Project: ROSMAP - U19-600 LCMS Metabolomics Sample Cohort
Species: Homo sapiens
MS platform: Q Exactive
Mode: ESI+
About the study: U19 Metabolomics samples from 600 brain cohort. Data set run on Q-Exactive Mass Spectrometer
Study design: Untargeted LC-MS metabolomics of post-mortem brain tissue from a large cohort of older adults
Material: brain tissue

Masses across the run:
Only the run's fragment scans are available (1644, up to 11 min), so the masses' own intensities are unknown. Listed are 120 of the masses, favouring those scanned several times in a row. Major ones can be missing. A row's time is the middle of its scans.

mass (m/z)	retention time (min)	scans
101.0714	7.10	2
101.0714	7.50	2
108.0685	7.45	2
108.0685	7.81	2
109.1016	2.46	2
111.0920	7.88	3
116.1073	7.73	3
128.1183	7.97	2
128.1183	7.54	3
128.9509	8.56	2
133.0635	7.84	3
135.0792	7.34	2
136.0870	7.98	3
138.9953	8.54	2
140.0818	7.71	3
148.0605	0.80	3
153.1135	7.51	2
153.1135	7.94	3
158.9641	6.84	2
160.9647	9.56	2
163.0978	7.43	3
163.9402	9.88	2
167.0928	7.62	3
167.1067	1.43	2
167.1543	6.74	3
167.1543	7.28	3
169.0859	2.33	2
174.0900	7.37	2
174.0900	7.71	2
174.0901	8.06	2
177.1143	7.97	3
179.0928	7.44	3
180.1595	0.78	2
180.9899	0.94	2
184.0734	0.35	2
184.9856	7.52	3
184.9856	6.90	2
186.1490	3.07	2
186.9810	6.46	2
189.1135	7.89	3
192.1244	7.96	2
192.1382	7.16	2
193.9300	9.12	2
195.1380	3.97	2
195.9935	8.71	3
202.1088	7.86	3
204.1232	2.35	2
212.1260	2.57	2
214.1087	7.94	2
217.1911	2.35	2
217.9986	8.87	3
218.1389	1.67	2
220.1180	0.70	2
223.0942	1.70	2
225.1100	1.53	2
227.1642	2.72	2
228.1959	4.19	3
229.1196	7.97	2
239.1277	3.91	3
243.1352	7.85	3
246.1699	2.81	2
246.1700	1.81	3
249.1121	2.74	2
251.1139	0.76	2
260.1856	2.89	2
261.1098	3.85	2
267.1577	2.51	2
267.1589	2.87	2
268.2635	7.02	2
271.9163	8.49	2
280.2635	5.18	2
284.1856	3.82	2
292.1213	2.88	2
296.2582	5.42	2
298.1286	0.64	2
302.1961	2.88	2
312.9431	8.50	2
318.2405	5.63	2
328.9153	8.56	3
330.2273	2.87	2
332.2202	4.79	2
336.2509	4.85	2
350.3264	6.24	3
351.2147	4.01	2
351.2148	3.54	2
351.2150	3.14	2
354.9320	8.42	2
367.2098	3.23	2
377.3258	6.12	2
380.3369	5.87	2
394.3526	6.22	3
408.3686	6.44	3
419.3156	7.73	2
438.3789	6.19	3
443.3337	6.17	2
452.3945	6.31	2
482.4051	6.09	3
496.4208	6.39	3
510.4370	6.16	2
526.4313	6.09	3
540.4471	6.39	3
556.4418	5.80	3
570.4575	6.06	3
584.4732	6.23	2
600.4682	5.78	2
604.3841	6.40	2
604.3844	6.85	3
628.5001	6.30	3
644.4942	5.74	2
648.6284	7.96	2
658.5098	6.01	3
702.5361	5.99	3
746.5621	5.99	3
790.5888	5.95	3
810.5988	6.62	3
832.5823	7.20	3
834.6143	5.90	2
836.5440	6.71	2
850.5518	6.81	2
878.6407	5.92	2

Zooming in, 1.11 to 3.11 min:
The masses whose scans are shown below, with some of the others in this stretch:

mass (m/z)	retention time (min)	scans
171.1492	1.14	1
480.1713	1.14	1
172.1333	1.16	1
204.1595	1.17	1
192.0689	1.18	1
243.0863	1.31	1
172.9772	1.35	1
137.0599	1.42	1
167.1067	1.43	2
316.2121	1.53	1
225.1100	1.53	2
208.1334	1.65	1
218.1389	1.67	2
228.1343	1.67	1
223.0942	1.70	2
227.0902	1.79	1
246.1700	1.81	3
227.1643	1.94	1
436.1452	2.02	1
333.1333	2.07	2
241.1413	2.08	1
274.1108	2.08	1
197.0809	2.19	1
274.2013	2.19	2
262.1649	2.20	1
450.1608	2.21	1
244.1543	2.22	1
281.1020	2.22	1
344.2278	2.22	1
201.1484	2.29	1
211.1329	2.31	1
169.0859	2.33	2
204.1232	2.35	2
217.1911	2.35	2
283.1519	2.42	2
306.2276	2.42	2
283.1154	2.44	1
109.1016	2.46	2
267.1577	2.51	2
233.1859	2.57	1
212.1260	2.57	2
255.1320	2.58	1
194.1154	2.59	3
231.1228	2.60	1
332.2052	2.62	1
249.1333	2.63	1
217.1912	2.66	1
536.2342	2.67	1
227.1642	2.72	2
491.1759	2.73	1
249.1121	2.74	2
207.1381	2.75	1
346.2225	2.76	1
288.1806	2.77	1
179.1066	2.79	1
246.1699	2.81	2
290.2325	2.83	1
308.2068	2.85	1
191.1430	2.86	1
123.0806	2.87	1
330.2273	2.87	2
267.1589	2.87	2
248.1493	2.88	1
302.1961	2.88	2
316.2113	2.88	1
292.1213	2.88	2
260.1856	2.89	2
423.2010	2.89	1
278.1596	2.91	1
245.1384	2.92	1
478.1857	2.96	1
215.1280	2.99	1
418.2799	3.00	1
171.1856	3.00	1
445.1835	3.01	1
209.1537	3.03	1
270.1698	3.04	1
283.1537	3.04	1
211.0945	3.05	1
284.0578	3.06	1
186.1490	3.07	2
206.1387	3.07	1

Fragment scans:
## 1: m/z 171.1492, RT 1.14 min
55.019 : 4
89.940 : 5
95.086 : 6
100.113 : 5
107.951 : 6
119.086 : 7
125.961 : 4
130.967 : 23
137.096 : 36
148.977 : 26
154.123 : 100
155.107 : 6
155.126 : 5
Ion formula C9H19N2O+; adduct and structure open. (p = 0.95).
Annotated peaks: 154.123 C9H16NO+ (loss of NH3) | 100.113 C6H14N+ (loss of C3H5NO) | 95.086 C7H11+ (loss of C2H8N2O) | 55.019 C3H3O+

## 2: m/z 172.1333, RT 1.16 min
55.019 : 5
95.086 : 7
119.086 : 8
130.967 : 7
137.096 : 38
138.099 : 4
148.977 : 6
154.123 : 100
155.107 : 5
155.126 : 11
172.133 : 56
[M+H]+, C9H17NO2, NCC1(CC(=O)O)CCCCC1, gabapentin [level 2].
Annotated peaks: 172.133 C9H18NO2+ precursor | 155.107 C9H15O2+ (loss of NH3) | 154.123 C9H16NO+ (loss of H2O) | 137.096 C9H13O+ (loss of H2O + NH3) | 119.086 C9H11+ (loss of 2 H2O + NH3) | 95.086 C7H11+ (loss of C2H7NO2) | 55.019 C3H3O+

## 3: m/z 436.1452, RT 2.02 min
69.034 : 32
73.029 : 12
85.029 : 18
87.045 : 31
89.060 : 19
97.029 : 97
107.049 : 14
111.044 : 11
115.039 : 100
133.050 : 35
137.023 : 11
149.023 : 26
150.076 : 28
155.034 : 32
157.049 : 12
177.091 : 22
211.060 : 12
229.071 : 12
Ion formula C17H26NO12+; adduct and structure open. (p = 0.99).
Annotated peaks: 229.071 C10H13O6+ | 211.060 C10H11O5+ | 177.091 C11H13O2+ | 157.049 C7H9O4+ | 155.034 C7H7O4+ | 150.076 C5H12NO4+ | 149.023 C8H5O3+ | 137.023 C7H5O3+ | 133.050 C5H9O4+ | 115.039 C5H7O3+ | 111.044 C6H7O2+ | 107.049 C7H7O+ | 97.029 C5H5O2+ | 89.060 C4H9O2+ | 87.045 C4H7O2+ | 85.029 C4H5O2+ | 73.029 C3H5O2+ | 69.034 C4H5O+

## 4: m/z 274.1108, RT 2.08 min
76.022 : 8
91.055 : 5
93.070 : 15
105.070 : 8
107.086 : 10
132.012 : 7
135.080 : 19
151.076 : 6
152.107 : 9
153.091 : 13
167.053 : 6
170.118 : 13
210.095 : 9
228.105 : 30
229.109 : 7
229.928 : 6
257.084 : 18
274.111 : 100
Ion formula C12H20NO4S+; adduct and structure open. (p = 0.99).
Annotated peaks: 274.111 C12H20NO4S+ precursor | 257.084 C12H17O4S+ (loss of NH3) | 228.105 C11H18NO2S+ (loss of CH2O2) | 210.095 C11H16NOS+ (loss of CH2O2 + H2O) | 170.118 C9H16NO2+ | 167.053 C9H11OS+ | 153.091 C9H13O2+ | 152.107 C9H14NO+ | 151.076 C9H11O2+ | 135.080 C9H11O+ | 132.012 C4H6NO2S+ | 107.086 C8H11+ | 105.070 C8H9+ | 93.070 C7H9+ | 91.055 C7H7+ | 76.022 C2H6NS+

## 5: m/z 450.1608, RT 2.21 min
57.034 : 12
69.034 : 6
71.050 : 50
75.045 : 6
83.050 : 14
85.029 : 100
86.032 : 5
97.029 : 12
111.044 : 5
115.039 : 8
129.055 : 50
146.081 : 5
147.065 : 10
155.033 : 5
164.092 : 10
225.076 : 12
Likely formula C18H24O12 ([M+NH4]+, ion C18H28NO12+). (p = 0.99).
Annotated peaks: 225.076 C11H13O5+ | 164.092 C6H14NO4+ | 147.065 C6H11O4+ | 129.055 C6H9O3+ | 115.039 C5H7O3+ | 111.044 C6H7O2+ | 97.029 C5H5O2+ | 85.029 C4H5O2+ | 83.050 C5H7O+ | 75.045 C3H7O2+ | 71.050 C4H7O+ | 69.034 C4H5O+ | 57.034 C3H5O+

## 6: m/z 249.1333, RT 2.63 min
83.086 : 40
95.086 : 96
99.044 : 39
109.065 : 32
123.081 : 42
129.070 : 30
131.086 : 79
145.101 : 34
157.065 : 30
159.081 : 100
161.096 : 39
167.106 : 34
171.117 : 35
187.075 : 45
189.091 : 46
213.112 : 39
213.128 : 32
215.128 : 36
Best ion formula, uncertain: C11H21O6+. (p = 0.53).
Annotated peaks: 213.112 C11H17O4+ (loss of 2 H2O) | 167.106 C10H15O2+ | 159.081 C11H11O+ | 131.086 C10H11+ | 129.070 C10H9+ | 123.081 C8H11O+ | 109.065 C7H9O+ | 99.044 C5H7O2+ | 95.086 C7H11+ | 83.086 C6H11+

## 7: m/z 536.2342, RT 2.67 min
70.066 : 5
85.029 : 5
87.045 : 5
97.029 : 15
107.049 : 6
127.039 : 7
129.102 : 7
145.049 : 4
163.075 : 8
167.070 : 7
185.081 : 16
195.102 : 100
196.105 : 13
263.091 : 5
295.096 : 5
Likely formula C23H34O13 ([M+NH4]+, ion C23H38NO13+). (p = 0.94).
Annotated peaks: 263.091 C14H15O5+ | 195.102 C11H15O3+ | 185.081 C9H13O4+ | 167.070 C9H11O3+ | 163.075 C10H11O2+ | 145.049 C6H9O4+ | 127.039 C6H7O3+ | 107.049 C7H7O+ | 97.029 C5H5O2+ | 87.045 C4H7O2+ | 85.029 C4H5O2+

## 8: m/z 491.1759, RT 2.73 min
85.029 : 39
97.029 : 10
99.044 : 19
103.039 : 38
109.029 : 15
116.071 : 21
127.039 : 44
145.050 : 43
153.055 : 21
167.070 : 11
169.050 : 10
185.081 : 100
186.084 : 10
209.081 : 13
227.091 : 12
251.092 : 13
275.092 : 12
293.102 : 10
Likely formula C21H30O13 ([M+H]+, ion C21H31O13+). (p = 0.99).
Annotated peaks: 293.102 C15H17O6+ | 251.092 C13H15O5+ | 227.091 C11H15O5+ | 209.081 C11H13O4+ | 185.081 C9H13O4+ | 169.050 C8H9O4+ | 167.070 C9H11O3+ | 153.055 C8H9O3+ | 145.050 C6H9O4+ | 127.039 C6H7O3+ | 109.029 C6H5O2+ | 103.039 C4H7O3+ | 99.044 C5H7O2+ | 97.029 C5H5O2+ | 85.029 C4H5O2+
Structure candidates for C21H30O13 [M+H]+, most likely first: COc1cc(OC2OC(COC(=O)CC(C)(O)CC(=O)O)C(O)C(O)C2O)cc(OC)c1OC (in silico) (21%) | something else (79%)

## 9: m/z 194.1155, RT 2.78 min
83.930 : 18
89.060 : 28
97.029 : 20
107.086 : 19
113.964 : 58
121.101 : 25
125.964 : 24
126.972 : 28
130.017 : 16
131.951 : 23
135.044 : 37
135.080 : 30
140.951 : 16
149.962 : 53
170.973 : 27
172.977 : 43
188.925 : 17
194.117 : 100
Likely inorganic or metal-containing ion. This scan alone may not settle the call. (p = 0.78)

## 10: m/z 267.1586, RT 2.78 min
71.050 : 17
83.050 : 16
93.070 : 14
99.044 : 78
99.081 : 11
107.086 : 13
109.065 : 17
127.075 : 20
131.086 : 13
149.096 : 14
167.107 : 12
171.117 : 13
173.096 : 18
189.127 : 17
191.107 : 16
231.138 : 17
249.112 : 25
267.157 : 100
Mass differences fit 2 H2O to 231.138. Fragments with one fitting formula: 149.096 C10H13O+, 131.086 C10H11+, 127.075 C7H11O2+, 109.065 C7H9O+, 107.086 C8H11+, 99.081 C6H11O+, 99.044 C5H7O2+, 93.070 C7H9+, 83.050 C5H7O+.

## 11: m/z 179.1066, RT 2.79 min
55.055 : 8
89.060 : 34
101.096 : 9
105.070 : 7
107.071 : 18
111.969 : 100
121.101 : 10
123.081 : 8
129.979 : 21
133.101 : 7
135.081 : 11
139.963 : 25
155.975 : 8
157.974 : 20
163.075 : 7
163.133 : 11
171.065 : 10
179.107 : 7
Likely formula C11H14O2 ([M+H]+, ion C11H15O2+). Much of the strong signal is not assigned to this ion.

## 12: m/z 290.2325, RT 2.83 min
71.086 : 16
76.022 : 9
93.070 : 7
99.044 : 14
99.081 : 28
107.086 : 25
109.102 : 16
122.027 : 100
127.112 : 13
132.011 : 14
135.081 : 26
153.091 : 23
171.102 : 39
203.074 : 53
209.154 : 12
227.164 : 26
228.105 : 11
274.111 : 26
Likely formula C15H28O4 ([M+NH4]+, ion C15H32NO4+). Much of the strong signal is not assigned to this ion.

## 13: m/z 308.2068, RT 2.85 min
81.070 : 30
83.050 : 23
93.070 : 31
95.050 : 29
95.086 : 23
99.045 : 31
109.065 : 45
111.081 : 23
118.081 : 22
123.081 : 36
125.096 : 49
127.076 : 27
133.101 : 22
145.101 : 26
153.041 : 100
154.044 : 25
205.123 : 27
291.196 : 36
Best ion formula, uncertain: C14H30NO6+. (p = 0.78).
Annotated peaks: 205.123 C13H17O2+ | 153.041 C4H9O6+ | 145.101 C11H13+ | 133.101 C10H13+ | 127.076 C7H11O2+ | 125.096 C8H13O+ | 123.081 C8H11O+ | 111.081 C7H11O+ | 109.065 C7H9O+ | 99.045 C5H7O2+ | 95.086 C7H11+ | 95.050 C6H7O+ | 93.070 C7H9+ | 83.050 C5H7O+ | 81.070 C6H9+

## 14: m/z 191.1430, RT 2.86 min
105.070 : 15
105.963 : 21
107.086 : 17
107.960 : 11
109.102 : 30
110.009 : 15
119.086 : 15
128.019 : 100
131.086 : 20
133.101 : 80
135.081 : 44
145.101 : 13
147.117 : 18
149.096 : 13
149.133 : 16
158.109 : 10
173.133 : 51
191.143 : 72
Ion formula C13H19O+; adduct and structure open. (p = 1.00).
Annotated peaks: 191.143 C13H19O+ precursor | 173.133 C13H17+ (loss of H2O) | 158.109 C12H14+• | 149.133 C11H17+ (loss of C2H2O) | 149.096 C10H13O+ (loss of C3H6) | 147.117 C11H15+ (loss of C2H4O) | 145.101 C11H13+ (loss of C2H6O) | 135.081 C9H11O+ (loss of C4H8) | 133.101 C10H13+ (loss of C3H6O) | 131.086 C10H11+ (loss of C3H8O) | 119.086 C9H11+ (loss of C4H8O) | 109.102 C8H13+ (loss of C5H6O) | 107.086 C8H11+ (loss of C5H8O) | 105.070 C8H9+ (loss of C5H10O)

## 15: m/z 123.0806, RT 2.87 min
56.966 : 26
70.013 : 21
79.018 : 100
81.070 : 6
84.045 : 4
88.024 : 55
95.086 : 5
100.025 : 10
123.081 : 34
Likely formula C8H10O ([M+H]+, ion C8H11O+).

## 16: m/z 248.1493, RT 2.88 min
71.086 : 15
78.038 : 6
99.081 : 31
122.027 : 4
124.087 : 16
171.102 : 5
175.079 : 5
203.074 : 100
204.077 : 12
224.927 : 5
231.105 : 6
Ion formula C11H22NO5+; adduct and structure open. This scan alone may not settle the call. Much of the strong signal is not assigned to this ion.

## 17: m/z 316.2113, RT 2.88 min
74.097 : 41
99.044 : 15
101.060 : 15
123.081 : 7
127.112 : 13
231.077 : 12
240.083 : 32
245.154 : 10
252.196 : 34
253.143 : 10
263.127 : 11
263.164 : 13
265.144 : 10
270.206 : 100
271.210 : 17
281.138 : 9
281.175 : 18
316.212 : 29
Ion formula C16H30NO5+; adduct and structure open.

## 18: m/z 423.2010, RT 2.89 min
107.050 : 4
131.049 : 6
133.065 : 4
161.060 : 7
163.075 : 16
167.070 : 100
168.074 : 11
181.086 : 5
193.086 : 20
[M+H]+ of C22H30O8; best candidate, uncertain: 5,5'-Dimethoxysecoisolariciresinol, COc1cc(CC(CO)C(CO)Cc2cc(OC)c(O)c(OC)c2)cc(OC)c1O. (p = 0.56).
Annotated peaks: 193.086 C11H13O3+ | 181.086 C10H13O3+ | 167.070 C9H11O3+ | 163.075 C10H11O2+ | 161.060 C10H9O2+ | 133.065 C9H9O+ | 131.049 C9H7O+ | 107.050 C7H7O+
Structure candidates for C22H30O8 [M+H]+, most likely first: 5,5'-Dimethoxysecoisolariciresinol, COc1cc(CC(CO)C(CO)Cc2cc(OC)c(O)c(OC)c2)cc(OC)c1O (56%) | COc1cc(CC(O)C(O)CC(O)CCc2cc(OC)c(O)c(OC)c2)ccc1O (4%) | something else (40%)

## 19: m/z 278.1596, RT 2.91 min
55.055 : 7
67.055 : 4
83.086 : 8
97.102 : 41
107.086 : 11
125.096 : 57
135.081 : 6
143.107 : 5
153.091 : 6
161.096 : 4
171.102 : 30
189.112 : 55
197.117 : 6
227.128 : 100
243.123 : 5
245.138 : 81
Likely formula C12H20O6 ([M+NH4]+, ion C12H24NO6+). (p = 0.70).
Annotated peaks: 243.123 C12H19O5+ (loss of H2O + NH3) | 197.117 C11H17O3+ | 189.112 C9H17O4+ (loss of C3H7NO2) | 171.102 C9H15O3+ | 161.096 C11H13O+ | 153.091 C9H13O2+ | 143.107 C8H15O2+ | 135.081 C9H11O+ | 125.096 C8H13O+ | 107.086 C8H11+ | 97.102 C7H13+ | 83.086 C6H11+ | 67.055 C5H7+ | 55.055 C4H7+

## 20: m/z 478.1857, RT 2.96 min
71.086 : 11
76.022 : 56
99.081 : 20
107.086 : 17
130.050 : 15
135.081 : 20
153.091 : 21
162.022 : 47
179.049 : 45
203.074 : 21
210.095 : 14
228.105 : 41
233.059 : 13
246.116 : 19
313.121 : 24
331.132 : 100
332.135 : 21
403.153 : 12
Likely formula C19H31N3O9S ([M+H]+, ion C19H32N3O9S+). (p = 0.98).
Annotated peaks: 403.153 C17H27N2O7S+ (loss of C2H5NO2) | 228.105 C11H18NO2S+ | 210.095 C11H16NOS+ | 179.049 C5H11N2O3S+ | 162.022 C5H8NO3S+ | 153.091 C9H13O2+ | 135.081 C9H11O+ | 130.050 C5H8NO3+ | 107.086 C8H11+ | 99.081 C6H11O+ | 76.022 C2H6NS+ | 71.086 C5H11+
Structure candidates for C19H31N3O9S [M+H]+, most likely first: CCCCCC(=O)C(CC(=O)O)SCC(NC(=O)CCC(N)C(=O)O)C(=O)NCC(=O)O (in silico) (5%) | NC(CCC(=O)NC(CSC1CC(=O)OC1CCCCCO)C(=O)NCC(=O)O)C(=O)O (in silico) (4%) | CCCCCC(=O)CC(SCC(NC(=O)CCC(N)C(=O)O)C(=O)NCC(=O)O)C(=O)O (in silico) (3%) | something else (88%)

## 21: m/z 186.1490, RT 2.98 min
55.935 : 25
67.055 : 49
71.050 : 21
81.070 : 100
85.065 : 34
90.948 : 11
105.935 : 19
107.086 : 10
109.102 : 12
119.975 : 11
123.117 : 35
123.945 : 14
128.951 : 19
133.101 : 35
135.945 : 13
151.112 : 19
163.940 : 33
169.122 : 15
Likely formula C10H16O2 ([M+NH4]+, ion C10H20NO2+). (p = 0.80).
Annotated peaks: 169.122 C10H17O2+ (loss of NH3) | 151.112 C10H15O+ (loss of H2O + NH3) | 133.101 C10H13+ (loss of 2 H2O + NH3) | 123.117 C9H15+ (loss of CH5NO2) | 109.102 C8H13+ (loss of C2H7NO2) | 107.086 C8H11+ | 85.065 C5H9O+ | 81.070 C6H9+ | 71.050 C4H7O+ | 67.055 C5H7+

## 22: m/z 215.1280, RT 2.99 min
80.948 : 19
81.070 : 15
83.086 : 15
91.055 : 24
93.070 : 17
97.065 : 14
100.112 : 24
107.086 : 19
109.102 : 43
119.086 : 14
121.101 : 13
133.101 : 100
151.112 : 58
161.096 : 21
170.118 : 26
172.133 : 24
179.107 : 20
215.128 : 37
Tentatively the lipid FA 11:2;O2 (C11H18O4, [M+H]+). (p = 0.56).
Annotated peaks: 215.128 C11H19O4+ precursor | 179.107 C11H15O2+ (loss of 2 H2O) | 161.096 C11H13O+ (loss of 3 H2O) | 151.112 C10H15O+ (loss of CH2O2 + H2O) | 133.101 C10H13+ | 121.101 C9H13+ (loss of C2H6O4) | 119.086 C9H11+ | 109.102 C8H13+ | 107.086 C8H11+ | 97.065 C6H9O+ | 93.070 C7H9+ | 91.055 C7H7+ | 83.086 C6H11+ | 81.070 C6H9+

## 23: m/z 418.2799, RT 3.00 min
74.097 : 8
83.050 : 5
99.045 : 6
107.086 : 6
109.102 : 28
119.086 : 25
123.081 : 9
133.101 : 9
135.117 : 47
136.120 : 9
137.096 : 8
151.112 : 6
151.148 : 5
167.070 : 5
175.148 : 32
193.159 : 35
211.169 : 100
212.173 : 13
Likely formula C21H36O7 ([M+NH4]+, ion C21H40NO7+). (p = 0.88).
Annotated peaks: 211.169 C13H23O2+ | 193.159 C13H21O+ | 175.148 C13H19+ | 167.070 C9H11O3+ | 151.148 C11H19+ | 151.112 C10H15O+ | 137.096 C9H13O+ | 135.117 C10H15+ | 133.101 C10H13+ | 123.081 C8H11O+ | 119.086 C9H11+ | 109.102 C8H13+ | 107.086 C8H11+ | 99.045 C5H7O2+ | 83.050 C5H7O+

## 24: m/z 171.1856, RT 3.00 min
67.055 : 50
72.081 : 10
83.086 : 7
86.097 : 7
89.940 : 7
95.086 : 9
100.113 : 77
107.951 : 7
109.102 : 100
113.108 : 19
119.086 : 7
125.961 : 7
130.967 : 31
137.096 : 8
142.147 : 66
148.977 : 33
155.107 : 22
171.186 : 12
Likely formula C10H22N2 ([M+H]+, ion C10H23N2+). (p = 0.84).
Annotated peaks: 171.186 C10H23N2+ precursor | 113.108 C6H13N2+ (loss of C4H10) | 100.113 C6H14N+ (loss of C4H9N) | 86.097 C5H12N+ (loss of C5H11N) | 83.086 C6H11+ (loss of C4H12N2) | 72.081 C4H10N+ (loss of C6H13N) | 67.055 C5H7+

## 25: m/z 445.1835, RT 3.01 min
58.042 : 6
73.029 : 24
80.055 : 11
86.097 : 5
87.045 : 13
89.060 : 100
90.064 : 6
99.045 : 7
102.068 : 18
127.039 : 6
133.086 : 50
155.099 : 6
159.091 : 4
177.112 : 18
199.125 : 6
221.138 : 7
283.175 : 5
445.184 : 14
Best ion formula, uncertain: C22H30NaO8+. This scan alone may not settle the call. (p = 0.73).
Annotated peaks: 445.184 C22H30NaO8+ precursor | 221.138 C10H21O5+ | 177.112 C8H17O4+ | 133.086 C6H13O3+ | 127.039 C6H7O3+ | 99.045 C5H7O2+ | 89.060 C4H9O2+ | 87.045 C4H7O2+ | 73.029 C3H5O2+

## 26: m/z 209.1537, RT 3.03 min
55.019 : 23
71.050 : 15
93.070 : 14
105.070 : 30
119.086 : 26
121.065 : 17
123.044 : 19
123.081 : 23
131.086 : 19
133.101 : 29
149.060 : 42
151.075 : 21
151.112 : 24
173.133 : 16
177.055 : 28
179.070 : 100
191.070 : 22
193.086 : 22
Likely formula C13H20O2 ([M+H]+, ion C13H21O2+). (p = 0.91).
Annotated peaks: 173.133 C13H17+ (loss of 2 H2O) | 151.112 C10H15O+ (loss of C3H6O) | 151.075 C9H11O2+ (loss of C4H10) | 133.101 C10H13+ (loss of C3H8O2) | 131.086 C10H11+ | 123.081 C8H11O+ (loss of C5H10O) | 123.044 C7H7O2+ (loss of C6H14) | 121.065 C8H9O+ (loss of C5H12O) | 119.086 C9H11+ (loss of C4H10O2) | 105.070 C8H9+ | 93.070 C7H9+ | 71.050 C4H7O+ | 55.019 C3H3O+

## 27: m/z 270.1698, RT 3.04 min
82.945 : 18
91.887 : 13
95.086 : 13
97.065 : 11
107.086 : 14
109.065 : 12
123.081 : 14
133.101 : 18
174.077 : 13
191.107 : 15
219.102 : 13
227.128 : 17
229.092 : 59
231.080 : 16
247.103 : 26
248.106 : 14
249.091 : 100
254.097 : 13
Best ion formula, uncertain: C14H24NO4+. This ion alone may not settle the call. Much of the strong signal is not assigned to this ion.

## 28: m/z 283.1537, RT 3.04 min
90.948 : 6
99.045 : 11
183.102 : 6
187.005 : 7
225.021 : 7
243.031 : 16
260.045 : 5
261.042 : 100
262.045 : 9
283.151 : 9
Best ion formula, uncertain: C15H23O5+. This scan alone may not settle the call. Much of the strong signal is not assigned to this ion.

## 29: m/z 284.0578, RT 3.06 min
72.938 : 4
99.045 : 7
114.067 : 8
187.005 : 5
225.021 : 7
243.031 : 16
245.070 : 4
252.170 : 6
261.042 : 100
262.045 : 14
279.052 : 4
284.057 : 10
Fragments with one fitting formula: 99.045 C5H7O2+.

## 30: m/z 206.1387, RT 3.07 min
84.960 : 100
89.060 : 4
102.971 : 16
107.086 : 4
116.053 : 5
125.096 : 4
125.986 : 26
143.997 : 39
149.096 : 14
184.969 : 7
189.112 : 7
Ion formula C9H20NO4+; adduct and structure open. Much of the strong signal is not assigned to this ion.

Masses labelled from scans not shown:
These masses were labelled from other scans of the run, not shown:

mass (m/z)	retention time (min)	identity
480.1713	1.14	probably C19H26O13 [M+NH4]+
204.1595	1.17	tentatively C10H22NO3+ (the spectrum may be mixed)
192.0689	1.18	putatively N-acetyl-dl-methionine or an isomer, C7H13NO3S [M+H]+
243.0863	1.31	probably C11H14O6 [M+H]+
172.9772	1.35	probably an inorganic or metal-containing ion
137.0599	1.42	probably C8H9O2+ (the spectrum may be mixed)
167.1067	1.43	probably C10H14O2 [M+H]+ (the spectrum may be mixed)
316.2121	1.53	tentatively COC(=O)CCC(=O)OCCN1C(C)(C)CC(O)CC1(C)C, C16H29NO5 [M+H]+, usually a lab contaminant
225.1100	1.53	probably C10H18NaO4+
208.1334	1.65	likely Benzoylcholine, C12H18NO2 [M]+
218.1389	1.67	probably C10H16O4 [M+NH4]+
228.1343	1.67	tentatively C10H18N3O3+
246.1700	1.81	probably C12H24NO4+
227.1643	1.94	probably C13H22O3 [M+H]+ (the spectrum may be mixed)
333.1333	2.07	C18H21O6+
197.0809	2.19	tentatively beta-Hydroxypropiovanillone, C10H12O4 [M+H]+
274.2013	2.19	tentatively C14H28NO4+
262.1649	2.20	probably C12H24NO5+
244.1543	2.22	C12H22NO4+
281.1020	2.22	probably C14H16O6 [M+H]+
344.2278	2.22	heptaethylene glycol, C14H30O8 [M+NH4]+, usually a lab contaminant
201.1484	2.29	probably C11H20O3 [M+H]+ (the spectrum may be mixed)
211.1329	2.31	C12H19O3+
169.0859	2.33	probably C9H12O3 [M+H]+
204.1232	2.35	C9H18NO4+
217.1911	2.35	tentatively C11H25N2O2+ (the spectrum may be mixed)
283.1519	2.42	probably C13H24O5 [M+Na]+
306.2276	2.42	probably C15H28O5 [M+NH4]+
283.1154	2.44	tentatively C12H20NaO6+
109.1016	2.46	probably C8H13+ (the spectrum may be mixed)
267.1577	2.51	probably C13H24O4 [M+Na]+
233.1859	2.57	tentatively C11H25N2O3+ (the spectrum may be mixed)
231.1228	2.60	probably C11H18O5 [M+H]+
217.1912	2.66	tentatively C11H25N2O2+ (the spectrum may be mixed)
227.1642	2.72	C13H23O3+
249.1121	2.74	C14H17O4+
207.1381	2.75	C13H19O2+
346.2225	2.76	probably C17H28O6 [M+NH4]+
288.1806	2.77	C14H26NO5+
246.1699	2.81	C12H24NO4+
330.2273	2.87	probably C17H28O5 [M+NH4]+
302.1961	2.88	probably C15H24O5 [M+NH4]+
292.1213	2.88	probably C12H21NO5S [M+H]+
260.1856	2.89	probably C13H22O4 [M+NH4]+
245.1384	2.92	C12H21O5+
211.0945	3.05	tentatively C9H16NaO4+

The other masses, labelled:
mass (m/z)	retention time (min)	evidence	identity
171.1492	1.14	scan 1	C9H19N2O+
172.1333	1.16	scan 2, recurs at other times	putatively gabapentin, C9H17NO2 [M+H]+ (perhaps background, or a peak's tail)
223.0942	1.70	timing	probably [M+Na]+ of the molecule that gives 218.1389 (C10H16O4)
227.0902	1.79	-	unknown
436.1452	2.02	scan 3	C17H26NO12+
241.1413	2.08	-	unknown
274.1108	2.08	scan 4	C12H20NO4S+
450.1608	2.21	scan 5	probably C18H24O12 [M+NH4]+
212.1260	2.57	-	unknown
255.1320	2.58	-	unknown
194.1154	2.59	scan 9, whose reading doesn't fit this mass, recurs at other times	unknown (perhaps background, or a peak's tail)
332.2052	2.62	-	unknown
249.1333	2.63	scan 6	tentatively C11H21O6+
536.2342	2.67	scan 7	probably C23H34O13 [M+NH4]+
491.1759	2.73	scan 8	probably C21H30O13 [M+H]+
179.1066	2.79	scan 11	probably C11H14O2 [M+H]+ (the spectrum may be mixed)
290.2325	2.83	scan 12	probably C15H28O4 [M+NH4]+ (the spectrum may be mixed)
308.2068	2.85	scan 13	tentatively C14H30NO6+
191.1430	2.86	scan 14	C13H19O+
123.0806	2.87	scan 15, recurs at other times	probably C8H10O [M+H]+ (perhaps background, or a peak's tail)
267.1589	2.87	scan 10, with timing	probably [M+H-H2O]+ of the molecule that gives 302.1961 (C15H24O5)
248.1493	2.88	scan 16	probably C11H22NO5+ (the spectrum may be mixed)
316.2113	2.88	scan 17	probably C16H30NO5+
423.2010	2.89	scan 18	tentatively 5,5'-Dimethoxysecoisolariciresinol, C22H30O8 [M+H]+
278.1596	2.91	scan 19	probably C12H20O6 [M+NH4]+
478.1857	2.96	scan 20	probably C19H31N3O9S [M+H]+
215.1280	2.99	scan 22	tentatively FA 11:2;O2, C11H18O4 [M+H]+
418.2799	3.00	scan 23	probably C21H36O7 [M+NH4]+
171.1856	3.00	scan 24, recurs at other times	probably C10H22N2 [M+H]+ (perhaps background, or a peak's tail)
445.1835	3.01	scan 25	tentatively C22H30NaO8+
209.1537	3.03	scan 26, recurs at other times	probably C13H20O2 [M+H]+ (perhaps background, or a peak's tail)
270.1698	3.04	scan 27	tentatively C14H24NO4+ (the spectrum may be mixed)
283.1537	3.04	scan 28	tentatively C15H23O5+ (the spectrum may be mixed)
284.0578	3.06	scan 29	unknown
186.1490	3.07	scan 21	probably C10H16O2 [M+NH4]+
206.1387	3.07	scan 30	probably C9H20NO4+ (the spectrum may be mixed)

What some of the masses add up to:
- At 1.67 min, 2 masses probably come from one molecule, C10H16O4: 218.1389 [M+NH4]+ and 223.0942 [M+Na]+.
- At 2.88 min, 2 masses probably come from one molecule, C15H24O5: 302.1961 [M+NH4]+ and 267.1589 [M+H-H2O]+.